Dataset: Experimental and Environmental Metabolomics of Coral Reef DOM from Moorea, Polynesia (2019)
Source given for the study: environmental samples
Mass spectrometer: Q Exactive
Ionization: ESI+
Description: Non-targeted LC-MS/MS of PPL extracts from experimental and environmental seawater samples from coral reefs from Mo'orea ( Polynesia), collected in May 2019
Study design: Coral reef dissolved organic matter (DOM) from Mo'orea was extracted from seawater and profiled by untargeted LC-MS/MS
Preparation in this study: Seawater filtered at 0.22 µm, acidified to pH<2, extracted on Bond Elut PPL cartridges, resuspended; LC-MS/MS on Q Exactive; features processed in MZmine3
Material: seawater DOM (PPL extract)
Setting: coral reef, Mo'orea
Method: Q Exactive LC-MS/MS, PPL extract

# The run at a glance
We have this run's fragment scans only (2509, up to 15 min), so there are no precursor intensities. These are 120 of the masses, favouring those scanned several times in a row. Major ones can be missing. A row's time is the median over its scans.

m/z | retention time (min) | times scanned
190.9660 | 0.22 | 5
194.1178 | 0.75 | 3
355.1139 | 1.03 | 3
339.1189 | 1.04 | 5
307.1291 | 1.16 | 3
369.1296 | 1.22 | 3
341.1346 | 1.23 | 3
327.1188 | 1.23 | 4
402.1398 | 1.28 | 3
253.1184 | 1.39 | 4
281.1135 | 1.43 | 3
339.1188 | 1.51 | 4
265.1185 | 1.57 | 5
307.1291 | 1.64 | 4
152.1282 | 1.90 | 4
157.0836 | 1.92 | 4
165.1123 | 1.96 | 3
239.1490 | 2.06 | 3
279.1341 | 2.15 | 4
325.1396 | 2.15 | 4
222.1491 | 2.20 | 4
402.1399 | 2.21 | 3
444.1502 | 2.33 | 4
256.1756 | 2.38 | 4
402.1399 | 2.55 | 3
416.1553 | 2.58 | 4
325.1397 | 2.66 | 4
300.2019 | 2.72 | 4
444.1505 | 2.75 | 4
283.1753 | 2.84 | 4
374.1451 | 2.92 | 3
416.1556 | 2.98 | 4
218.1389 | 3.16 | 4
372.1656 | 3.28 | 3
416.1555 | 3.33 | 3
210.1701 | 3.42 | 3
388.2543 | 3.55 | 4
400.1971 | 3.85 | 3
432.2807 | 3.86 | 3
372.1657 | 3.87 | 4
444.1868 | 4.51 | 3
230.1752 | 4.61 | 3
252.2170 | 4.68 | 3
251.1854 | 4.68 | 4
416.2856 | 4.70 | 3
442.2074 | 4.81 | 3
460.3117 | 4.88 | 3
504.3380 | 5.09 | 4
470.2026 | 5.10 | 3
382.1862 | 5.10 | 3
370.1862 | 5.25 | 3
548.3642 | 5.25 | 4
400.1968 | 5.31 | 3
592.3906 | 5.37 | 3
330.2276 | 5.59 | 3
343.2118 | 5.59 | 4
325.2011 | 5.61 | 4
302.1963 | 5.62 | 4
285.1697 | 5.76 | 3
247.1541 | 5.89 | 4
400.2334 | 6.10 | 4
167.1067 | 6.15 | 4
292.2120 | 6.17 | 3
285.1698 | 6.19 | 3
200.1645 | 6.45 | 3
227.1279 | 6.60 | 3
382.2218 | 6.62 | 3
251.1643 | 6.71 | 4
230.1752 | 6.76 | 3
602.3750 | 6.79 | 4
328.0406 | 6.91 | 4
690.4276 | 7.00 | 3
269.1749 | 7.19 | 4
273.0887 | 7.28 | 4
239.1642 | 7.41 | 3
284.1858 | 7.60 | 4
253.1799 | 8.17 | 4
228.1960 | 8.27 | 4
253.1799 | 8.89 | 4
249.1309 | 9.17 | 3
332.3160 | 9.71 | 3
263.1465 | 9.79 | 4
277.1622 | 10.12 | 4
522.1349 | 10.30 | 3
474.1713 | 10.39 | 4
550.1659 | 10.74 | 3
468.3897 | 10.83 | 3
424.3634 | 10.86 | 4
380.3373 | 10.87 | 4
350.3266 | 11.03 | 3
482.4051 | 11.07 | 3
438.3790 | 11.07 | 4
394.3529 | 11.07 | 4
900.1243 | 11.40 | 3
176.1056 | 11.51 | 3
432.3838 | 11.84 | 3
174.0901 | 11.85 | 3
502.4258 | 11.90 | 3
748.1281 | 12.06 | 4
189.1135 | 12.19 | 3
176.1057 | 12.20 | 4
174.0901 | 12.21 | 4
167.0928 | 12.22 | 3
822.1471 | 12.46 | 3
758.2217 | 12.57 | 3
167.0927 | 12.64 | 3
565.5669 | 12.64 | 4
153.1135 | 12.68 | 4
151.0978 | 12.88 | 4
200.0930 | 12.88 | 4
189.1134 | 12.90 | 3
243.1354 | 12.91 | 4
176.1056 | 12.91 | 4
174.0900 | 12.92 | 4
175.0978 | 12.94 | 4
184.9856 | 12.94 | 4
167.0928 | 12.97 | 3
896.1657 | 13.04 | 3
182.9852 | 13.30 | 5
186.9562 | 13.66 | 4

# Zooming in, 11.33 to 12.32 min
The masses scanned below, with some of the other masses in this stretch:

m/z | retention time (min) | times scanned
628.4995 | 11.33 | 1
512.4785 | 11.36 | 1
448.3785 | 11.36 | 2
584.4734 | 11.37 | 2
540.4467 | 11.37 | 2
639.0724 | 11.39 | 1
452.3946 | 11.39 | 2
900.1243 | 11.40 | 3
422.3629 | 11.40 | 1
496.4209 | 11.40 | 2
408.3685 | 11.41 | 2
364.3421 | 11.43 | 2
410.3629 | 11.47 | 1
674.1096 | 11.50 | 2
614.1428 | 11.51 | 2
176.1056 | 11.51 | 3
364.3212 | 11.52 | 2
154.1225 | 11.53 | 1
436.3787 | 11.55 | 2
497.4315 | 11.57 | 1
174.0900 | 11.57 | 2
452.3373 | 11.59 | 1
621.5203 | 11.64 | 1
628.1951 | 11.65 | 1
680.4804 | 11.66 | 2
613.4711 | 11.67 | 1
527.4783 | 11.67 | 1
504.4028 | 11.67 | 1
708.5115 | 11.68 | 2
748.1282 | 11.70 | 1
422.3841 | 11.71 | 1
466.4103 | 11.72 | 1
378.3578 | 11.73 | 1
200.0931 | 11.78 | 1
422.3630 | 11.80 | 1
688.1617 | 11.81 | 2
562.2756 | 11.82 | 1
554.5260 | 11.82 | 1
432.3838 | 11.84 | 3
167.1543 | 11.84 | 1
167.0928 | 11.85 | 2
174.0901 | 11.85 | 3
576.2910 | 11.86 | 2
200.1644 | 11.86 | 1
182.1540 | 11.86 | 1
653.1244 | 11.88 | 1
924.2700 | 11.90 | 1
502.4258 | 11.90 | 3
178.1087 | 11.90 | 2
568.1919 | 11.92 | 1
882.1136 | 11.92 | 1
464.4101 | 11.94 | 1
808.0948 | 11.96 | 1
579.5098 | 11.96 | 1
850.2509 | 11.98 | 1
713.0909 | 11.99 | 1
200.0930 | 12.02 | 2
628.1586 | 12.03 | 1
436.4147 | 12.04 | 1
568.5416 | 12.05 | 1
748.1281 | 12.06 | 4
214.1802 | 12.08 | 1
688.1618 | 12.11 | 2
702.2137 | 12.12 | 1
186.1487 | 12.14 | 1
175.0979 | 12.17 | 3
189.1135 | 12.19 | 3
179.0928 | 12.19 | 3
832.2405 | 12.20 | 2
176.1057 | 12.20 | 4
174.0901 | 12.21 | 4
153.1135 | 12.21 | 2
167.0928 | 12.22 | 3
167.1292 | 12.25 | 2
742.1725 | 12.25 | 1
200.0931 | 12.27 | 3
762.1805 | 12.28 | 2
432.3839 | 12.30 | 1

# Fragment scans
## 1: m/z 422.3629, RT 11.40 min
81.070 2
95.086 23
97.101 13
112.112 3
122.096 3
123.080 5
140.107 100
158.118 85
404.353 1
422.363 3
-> Level 3: related to FA 18:1 amide of gamma-aminobutyric acid, with +C4H6 (+54.0470 Da). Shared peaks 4, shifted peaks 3. Formula C26H47NO3, [M+H]+. The scaffold is a hypothesis.
Assigned peaks: 81.070 = C6H9+ | 95.086 = C7H11+ | 97.101 = C7H13+ | 123.080 = C8H11O+ | 140.107 = C8H14NO+ | 158.118 = C8H16NO2+ | 422.363 = C26H48NO3+ (precursor)

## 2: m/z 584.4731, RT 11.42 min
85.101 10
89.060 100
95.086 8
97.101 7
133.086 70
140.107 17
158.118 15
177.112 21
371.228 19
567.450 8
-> Composition C30H66NO9+; not identified further. Confidence 0.97.
Assigned peaks: 85.101 = C6H13+ | 89.060 = C4H9O2+ | 95.086 = C7H11+ | 97.101 = C7H13+ | 133.086 = C6H13O3+ | 158.118 = C8H16NO2+ | 177.112 = C8H17O4+ | 371.228 = C16H35O9+

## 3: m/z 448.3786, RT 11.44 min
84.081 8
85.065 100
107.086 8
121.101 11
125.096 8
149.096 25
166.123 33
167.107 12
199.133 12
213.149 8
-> Composition C28H50NO3+; not identified further. Confidence 0.99.
Assigned peaks: 84.081 = C5H10N+ | 85.065 = C5H9O+ | 107.086 = C8H11+ | 121.101 = C9H13+ | 125.096 = C8H13O+ | 149.096 = C10H13O+ | 166.123 = C10H16NO+ | 167.107 = C10H15O2+ | 199.133 = C11H19O3+ | 213.149 = C12H21O3+

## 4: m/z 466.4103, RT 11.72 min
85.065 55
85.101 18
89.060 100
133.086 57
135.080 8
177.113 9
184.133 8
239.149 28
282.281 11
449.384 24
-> Tentatively CCCCCCCCCCCCCCCOCCOCCOCCOCCOCCO or a related isomer (C25H52O6, [M+NH4]+). Confidence 0.51.
Candidates for C25H52O6 [M+NH4]+, with the chance of each: CCCCCCCCCCCCCCCOCCOCCOCCOCCOCCO 27% | none of these 73%
Assigned peaks: 85.065 = C5H9O+ | 85.101 = C6H13+ | 135.080 = C9H11O+ | 184.133 = C10H18NO2+ | 239.149 = C10H23O6+ | 449.384 = C25H53O6+ (NH3 lost)

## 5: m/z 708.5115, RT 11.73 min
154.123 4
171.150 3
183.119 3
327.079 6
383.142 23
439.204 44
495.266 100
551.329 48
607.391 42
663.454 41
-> Reads as siloxane background ion. A better scan would help confirm this. Confidence 0.93.

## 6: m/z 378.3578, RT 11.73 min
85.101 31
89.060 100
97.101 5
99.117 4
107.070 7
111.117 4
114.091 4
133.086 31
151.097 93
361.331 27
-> Tentatively 2-[2-(2-pentadecoxyethoxy)ethoxy]ethanol, CCCCCCCCCCCCCCCOCCOCCOCCO or a related isomer (C21H44O4, [M+NH4]+). Confidence 0.66. Likely class: Organooxygen compounds.
Assigned peaks: 85.101 = C6H13+ | 97.101 = C7H13+ | 107.070 = C4H11O3+ | 111.117 = C8H15+ | 151.097 = C6H15O4+ | 361.331 = C21H45O4+ (NH3 lost)

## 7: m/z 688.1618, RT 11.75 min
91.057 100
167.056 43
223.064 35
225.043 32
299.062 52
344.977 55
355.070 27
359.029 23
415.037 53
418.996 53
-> Reads as siloxane background ion. Confidence 0.95.

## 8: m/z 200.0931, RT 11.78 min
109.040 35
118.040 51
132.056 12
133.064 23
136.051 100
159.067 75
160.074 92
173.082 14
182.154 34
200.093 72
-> Composition C10H10N5+; not identified further. Confidence 0.93.
Assigned peaks: 118.040 = C6H4N3+ (C4H6N2 lost) | 132.056 = C7H6N3+ (C3H4N2 lost) | 133.064 = C7H7N3+• | 159.067 = C8H7N4+ (C2H3N lost) | 160.074 = C8H8N4+• | 173.082 = C9H9N4+ (HCN lost) | 200.093 = C10H10N5+ (precursor)

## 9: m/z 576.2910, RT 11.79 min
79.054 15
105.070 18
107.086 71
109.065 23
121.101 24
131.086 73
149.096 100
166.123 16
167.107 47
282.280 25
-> Ranked ion formulas (unconfirmed): C29H42N3O9+, score 0.14. Low-mass fragments fit 166.123 C10H16NO+, 149.096 C10H13O+, 131.086 C10H11+, 121.101 C9H13+, 109.065 C7H9O+, 107.086 C8H11+, 105.070 C8H9+, 79.054 C6H7+.

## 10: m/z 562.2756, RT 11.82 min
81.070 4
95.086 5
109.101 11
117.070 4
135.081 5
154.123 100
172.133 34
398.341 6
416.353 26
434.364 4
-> Ranked ion formulas (unconfirmed): C28H40N3O9+, score 0.15. Low-mass fragments fit 172.133 C9H18NO2+, 154.123 C9H16NO+, 109.101 C8H13+, 95.086 C7H11+.

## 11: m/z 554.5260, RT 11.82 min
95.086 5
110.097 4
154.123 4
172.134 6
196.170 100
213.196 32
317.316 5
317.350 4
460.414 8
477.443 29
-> Ranked ion formulas (unconfirmed): C33H68N3O3+, score 0.17. Low-mass fragments fit 172.134 C9H18NO2+.

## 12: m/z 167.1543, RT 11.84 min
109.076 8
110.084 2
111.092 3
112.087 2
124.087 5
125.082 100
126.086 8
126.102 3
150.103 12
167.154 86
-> Low-mass fragments fit 109.076 C6H9N2+.

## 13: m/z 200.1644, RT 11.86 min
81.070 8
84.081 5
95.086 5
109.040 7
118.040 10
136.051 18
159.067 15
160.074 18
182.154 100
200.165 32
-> C11H22NO2+; most likely C11H21NO2 as [M+H]+. No structure assigned. Confidence 0.86.
Assigned peaks: 81.070 = C6H9+ | 84.081 = C5H10N+ | 95.086 = C7H11+ | 182.154 = C11H20NO+ (H2O lost) | 200.165 = C11H22NO2+ (precursor)

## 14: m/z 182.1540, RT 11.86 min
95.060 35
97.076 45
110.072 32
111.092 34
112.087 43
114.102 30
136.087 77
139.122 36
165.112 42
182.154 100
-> Composition C11H20NO+; not identified further. This ion alone may not settle the call.

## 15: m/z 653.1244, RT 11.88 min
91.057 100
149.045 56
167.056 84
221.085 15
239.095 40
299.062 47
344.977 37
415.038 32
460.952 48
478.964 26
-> Reads as siloxane background ion. Confidence 0.95.

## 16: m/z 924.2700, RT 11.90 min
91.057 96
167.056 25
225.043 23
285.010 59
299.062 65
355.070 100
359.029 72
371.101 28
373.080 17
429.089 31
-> Reads as siloxane background ion. Confidence 0.95.

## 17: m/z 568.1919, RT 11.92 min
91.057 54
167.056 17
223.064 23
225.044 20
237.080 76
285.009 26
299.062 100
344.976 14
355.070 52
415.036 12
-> Reads as siloxane background ion. Confidence 0.95.

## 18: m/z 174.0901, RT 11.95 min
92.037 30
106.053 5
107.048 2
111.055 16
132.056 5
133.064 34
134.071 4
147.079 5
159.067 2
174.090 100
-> Precursor loses HCN to 147.079. Low-mass fragments fit 159.067 C8H7N4+, 134.071 C7H8N3+, 132.056 C7H6N3+.

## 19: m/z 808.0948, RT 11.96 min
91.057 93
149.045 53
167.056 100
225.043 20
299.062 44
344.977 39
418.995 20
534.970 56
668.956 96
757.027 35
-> Reads as siloxane background ion. Confidence 0.95.

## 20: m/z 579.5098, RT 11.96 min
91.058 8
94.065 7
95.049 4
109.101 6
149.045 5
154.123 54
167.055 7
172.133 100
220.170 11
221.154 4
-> Ranked ion formulas (unconfirmed): C35H67N2O4+, score 0.67. Assuming C35H67N2O4+: fragments: 221.154 C14H21O2+, 220.170 C14H22NO+, 172.133 C9H18NO2+, 154.123 C9H16NO+, 109.101 C8H13+, 95.049 C6H7O+, 94.065 C6H8N+.

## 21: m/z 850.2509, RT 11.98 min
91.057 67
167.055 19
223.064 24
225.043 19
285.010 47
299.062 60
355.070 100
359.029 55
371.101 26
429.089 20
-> Reads as siloxane background ion. Confidence 0.95.

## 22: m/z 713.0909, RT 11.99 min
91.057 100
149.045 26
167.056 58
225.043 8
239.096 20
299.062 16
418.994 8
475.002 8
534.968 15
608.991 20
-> Reads as siloxane background ion. Confidence 0.95.

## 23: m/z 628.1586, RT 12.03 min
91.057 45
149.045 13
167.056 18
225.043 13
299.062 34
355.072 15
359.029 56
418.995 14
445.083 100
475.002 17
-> Reads as siloxane background ion. Confidence 0.95.

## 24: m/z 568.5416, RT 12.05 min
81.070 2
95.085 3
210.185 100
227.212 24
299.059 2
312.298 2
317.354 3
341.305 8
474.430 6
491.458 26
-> Ranked ion formulas (unconfirmed): C34H70N3O3+, score 0.35.

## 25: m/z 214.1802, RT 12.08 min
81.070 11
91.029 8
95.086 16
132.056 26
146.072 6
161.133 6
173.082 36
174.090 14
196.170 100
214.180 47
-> C12H24NO2+; most likely C12H23NO2 as [M+H]+. No structure assigned. Confidence 0.86.
Assigned peaks: 81.070 = C6H9+ | 95.086 = C7H11+ | 161.133 = C12H17+ (2 H2O + NH3 lost) | 196.170 = C12H22NO+ (H2O lost) | 214.180 = C12H24NO2+ (precursor)

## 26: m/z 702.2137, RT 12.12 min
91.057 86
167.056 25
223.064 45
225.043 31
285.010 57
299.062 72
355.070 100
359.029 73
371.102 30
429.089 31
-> Reads as siloxane background ion. Confidence 0.95.

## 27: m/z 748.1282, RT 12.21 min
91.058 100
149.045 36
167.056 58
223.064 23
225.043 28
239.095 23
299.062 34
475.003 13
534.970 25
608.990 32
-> Reads as siloxane background ion. Confidence 0.95.

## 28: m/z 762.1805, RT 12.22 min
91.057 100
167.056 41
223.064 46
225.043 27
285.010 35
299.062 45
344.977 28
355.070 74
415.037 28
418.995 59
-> Reads as siloxane background ion. Confidence 0.95.

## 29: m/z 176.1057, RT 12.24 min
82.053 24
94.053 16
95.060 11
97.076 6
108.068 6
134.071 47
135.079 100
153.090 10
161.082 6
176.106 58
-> Low-mass fragments fit 161.082 C8H9N4+, 134.071 C7H8N3+.

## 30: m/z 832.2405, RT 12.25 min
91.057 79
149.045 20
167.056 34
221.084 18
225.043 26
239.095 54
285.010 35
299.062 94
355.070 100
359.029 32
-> Reads as siloxane background ion. Confidence 0.95.

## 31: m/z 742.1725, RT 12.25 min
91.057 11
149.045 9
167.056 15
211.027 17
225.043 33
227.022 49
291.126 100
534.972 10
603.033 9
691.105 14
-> Low-mass fragments fit 149.045 C5H9O5+.

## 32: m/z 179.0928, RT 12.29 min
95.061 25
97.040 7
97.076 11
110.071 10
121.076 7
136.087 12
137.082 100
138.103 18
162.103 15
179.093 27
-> C8H11N4O+; most likely C8H10N4O as [M+H]+. No structure assigned. Confidence 0.81.
Assigned peaks: 95.061 = C5H7N2+ (C3H4N2O lost) | 97.040 = C4H5N2O+ (C4H6N2 lost) | 97.076 = C5H9N2+ (C3H2N2O lost) | 110.071 = C5H8N3+ (C3H3NO lost) | 121.076 = C7H9N2+ (CH2N2O lost) | 136.087 = C7H10N3+ (HNCO lost) | 137.082 = C6H9N4+ (C2H2O lost) | 179.093 = C8H11N4O+ (precursor)

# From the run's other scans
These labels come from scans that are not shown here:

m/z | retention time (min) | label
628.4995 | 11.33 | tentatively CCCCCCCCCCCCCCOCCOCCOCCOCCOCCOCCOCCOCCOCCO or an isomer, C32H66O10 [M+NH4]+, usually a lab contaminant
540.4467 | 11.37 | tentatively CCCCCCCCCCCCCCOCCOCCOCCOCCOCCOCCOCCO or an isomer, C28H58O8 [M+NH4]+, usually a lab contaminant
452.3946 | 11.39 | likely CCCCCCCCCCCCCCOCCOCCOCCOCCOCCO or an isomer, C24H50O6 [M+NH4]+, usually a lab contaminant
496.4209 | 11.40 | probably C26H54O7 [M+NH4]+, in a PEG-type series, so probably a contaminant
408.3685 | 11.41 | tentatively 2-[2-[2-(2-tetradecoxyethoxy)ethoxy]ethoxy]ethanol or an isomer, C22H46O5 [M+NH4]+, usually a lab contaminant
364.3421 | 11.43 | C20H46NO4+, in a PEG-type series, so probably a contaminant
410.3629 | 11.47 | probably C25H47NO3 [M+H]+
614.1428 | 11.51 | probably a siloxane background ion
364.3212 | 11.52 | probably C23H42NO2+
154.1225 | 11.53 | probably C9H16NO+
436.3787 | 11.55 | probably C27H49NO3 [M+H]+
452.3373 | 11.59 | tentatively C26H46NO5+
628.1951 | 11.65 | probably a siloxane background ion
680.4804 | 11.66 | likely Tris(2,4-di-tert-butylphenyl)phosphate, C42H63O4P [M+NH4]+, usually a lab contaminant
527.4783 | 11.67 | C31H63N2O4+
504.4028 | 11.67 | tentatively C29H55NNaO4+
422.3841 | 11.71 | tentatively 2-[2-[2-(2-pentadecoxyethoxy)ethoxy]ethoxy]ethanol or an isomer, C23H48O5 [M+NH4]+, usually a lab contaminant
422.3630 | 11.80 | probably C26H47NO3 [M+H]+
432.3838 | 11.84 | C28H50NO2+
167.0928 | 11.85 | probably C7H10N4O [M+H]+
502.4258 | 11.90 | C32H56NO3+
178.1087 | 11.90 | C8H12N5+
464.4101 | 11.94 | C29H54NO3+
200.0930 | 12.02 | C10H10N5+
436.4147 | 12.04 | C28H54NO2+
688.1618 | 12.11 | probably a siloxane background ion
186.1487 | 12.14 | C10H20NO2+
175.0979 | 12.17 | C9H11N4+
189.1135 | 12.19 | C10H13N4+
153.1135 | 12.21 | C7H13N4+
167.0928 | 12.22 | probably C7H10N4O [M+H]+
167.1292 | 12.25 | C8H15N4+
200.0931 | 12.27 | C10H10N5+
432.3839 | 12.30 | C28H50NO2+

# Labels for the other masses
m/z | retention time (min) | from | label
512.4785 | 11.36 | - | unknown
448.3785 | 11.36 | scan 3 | C28H50NO3+
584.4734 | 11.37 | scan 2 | C30H66NO9+, in a PEG-type series, so probably a contaminant
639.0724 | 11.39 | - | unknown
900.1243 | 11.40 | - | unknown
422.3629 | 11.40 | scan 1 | probably C26H47NO3 [M+H]+
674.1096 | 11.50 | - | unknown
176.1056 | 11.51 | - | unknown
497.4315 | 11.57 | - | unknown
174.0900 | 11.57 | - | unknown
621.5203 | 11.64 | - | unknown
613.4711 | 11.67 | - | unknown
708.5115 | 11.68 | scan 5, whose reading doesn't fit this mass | unknown
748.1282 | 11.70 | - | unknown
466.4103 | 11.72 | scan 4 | tentatively CCCCCCCCCCCCCCCOCCOCCOCCOCCOCCO or an isomer, C25H52O6 [M+NH4]+, usually a lab contaminant
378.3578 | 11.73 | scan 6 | tentatively 2-[2-(2-pentadecoxyethoxy)ethoxy]ethanol or an isomer, C21H44O4 [M+NH4]+, usually a lab contaminant
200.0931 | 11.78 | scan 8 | C10H10N5+
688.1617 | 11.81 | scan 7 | probably a siloxane background ion
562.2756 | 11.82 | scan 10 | unknown
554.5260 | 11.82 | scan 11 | unknown
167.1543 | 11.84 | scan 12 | unknown
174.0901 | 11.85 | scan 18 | unknown
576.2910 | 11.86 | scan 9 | unknown
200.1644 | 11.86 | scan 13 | probably C11H21NO2 [M+H]+
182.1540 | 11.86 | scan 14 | probably C11H20NO+
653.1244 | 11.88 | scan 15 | probably a siloxane background ion
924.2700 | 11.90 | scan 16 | probably a siloxane background ion
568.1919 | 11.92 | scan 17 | probably a siloxane background ion
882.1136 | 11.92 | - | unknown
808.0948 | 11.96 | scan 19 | probably a siloxane background ion
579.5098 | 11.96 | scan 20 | unknown
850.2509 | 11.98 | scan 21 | probably a siloxane background ion
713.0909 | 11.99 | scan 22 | probably a siloxane background ion
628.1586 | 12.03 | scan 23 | probably a siloxane background ion
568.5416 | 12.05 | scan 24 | unknown
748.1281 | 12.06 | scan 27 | probably a siloxane background ion
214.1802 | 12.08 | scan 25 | probably C12H23NO2 [M+H]+
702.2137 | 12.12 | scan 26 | probably a siloxane background ion
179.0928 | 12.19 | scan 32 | probably C8H10N4O [M+H]+
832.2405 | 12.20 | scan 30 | probably a siloxane background ion
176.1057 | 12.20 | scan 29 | unknown
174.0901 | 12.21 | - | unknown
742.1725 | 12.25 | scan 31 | unknown
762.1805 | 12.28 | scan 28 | probably a siloxane background ion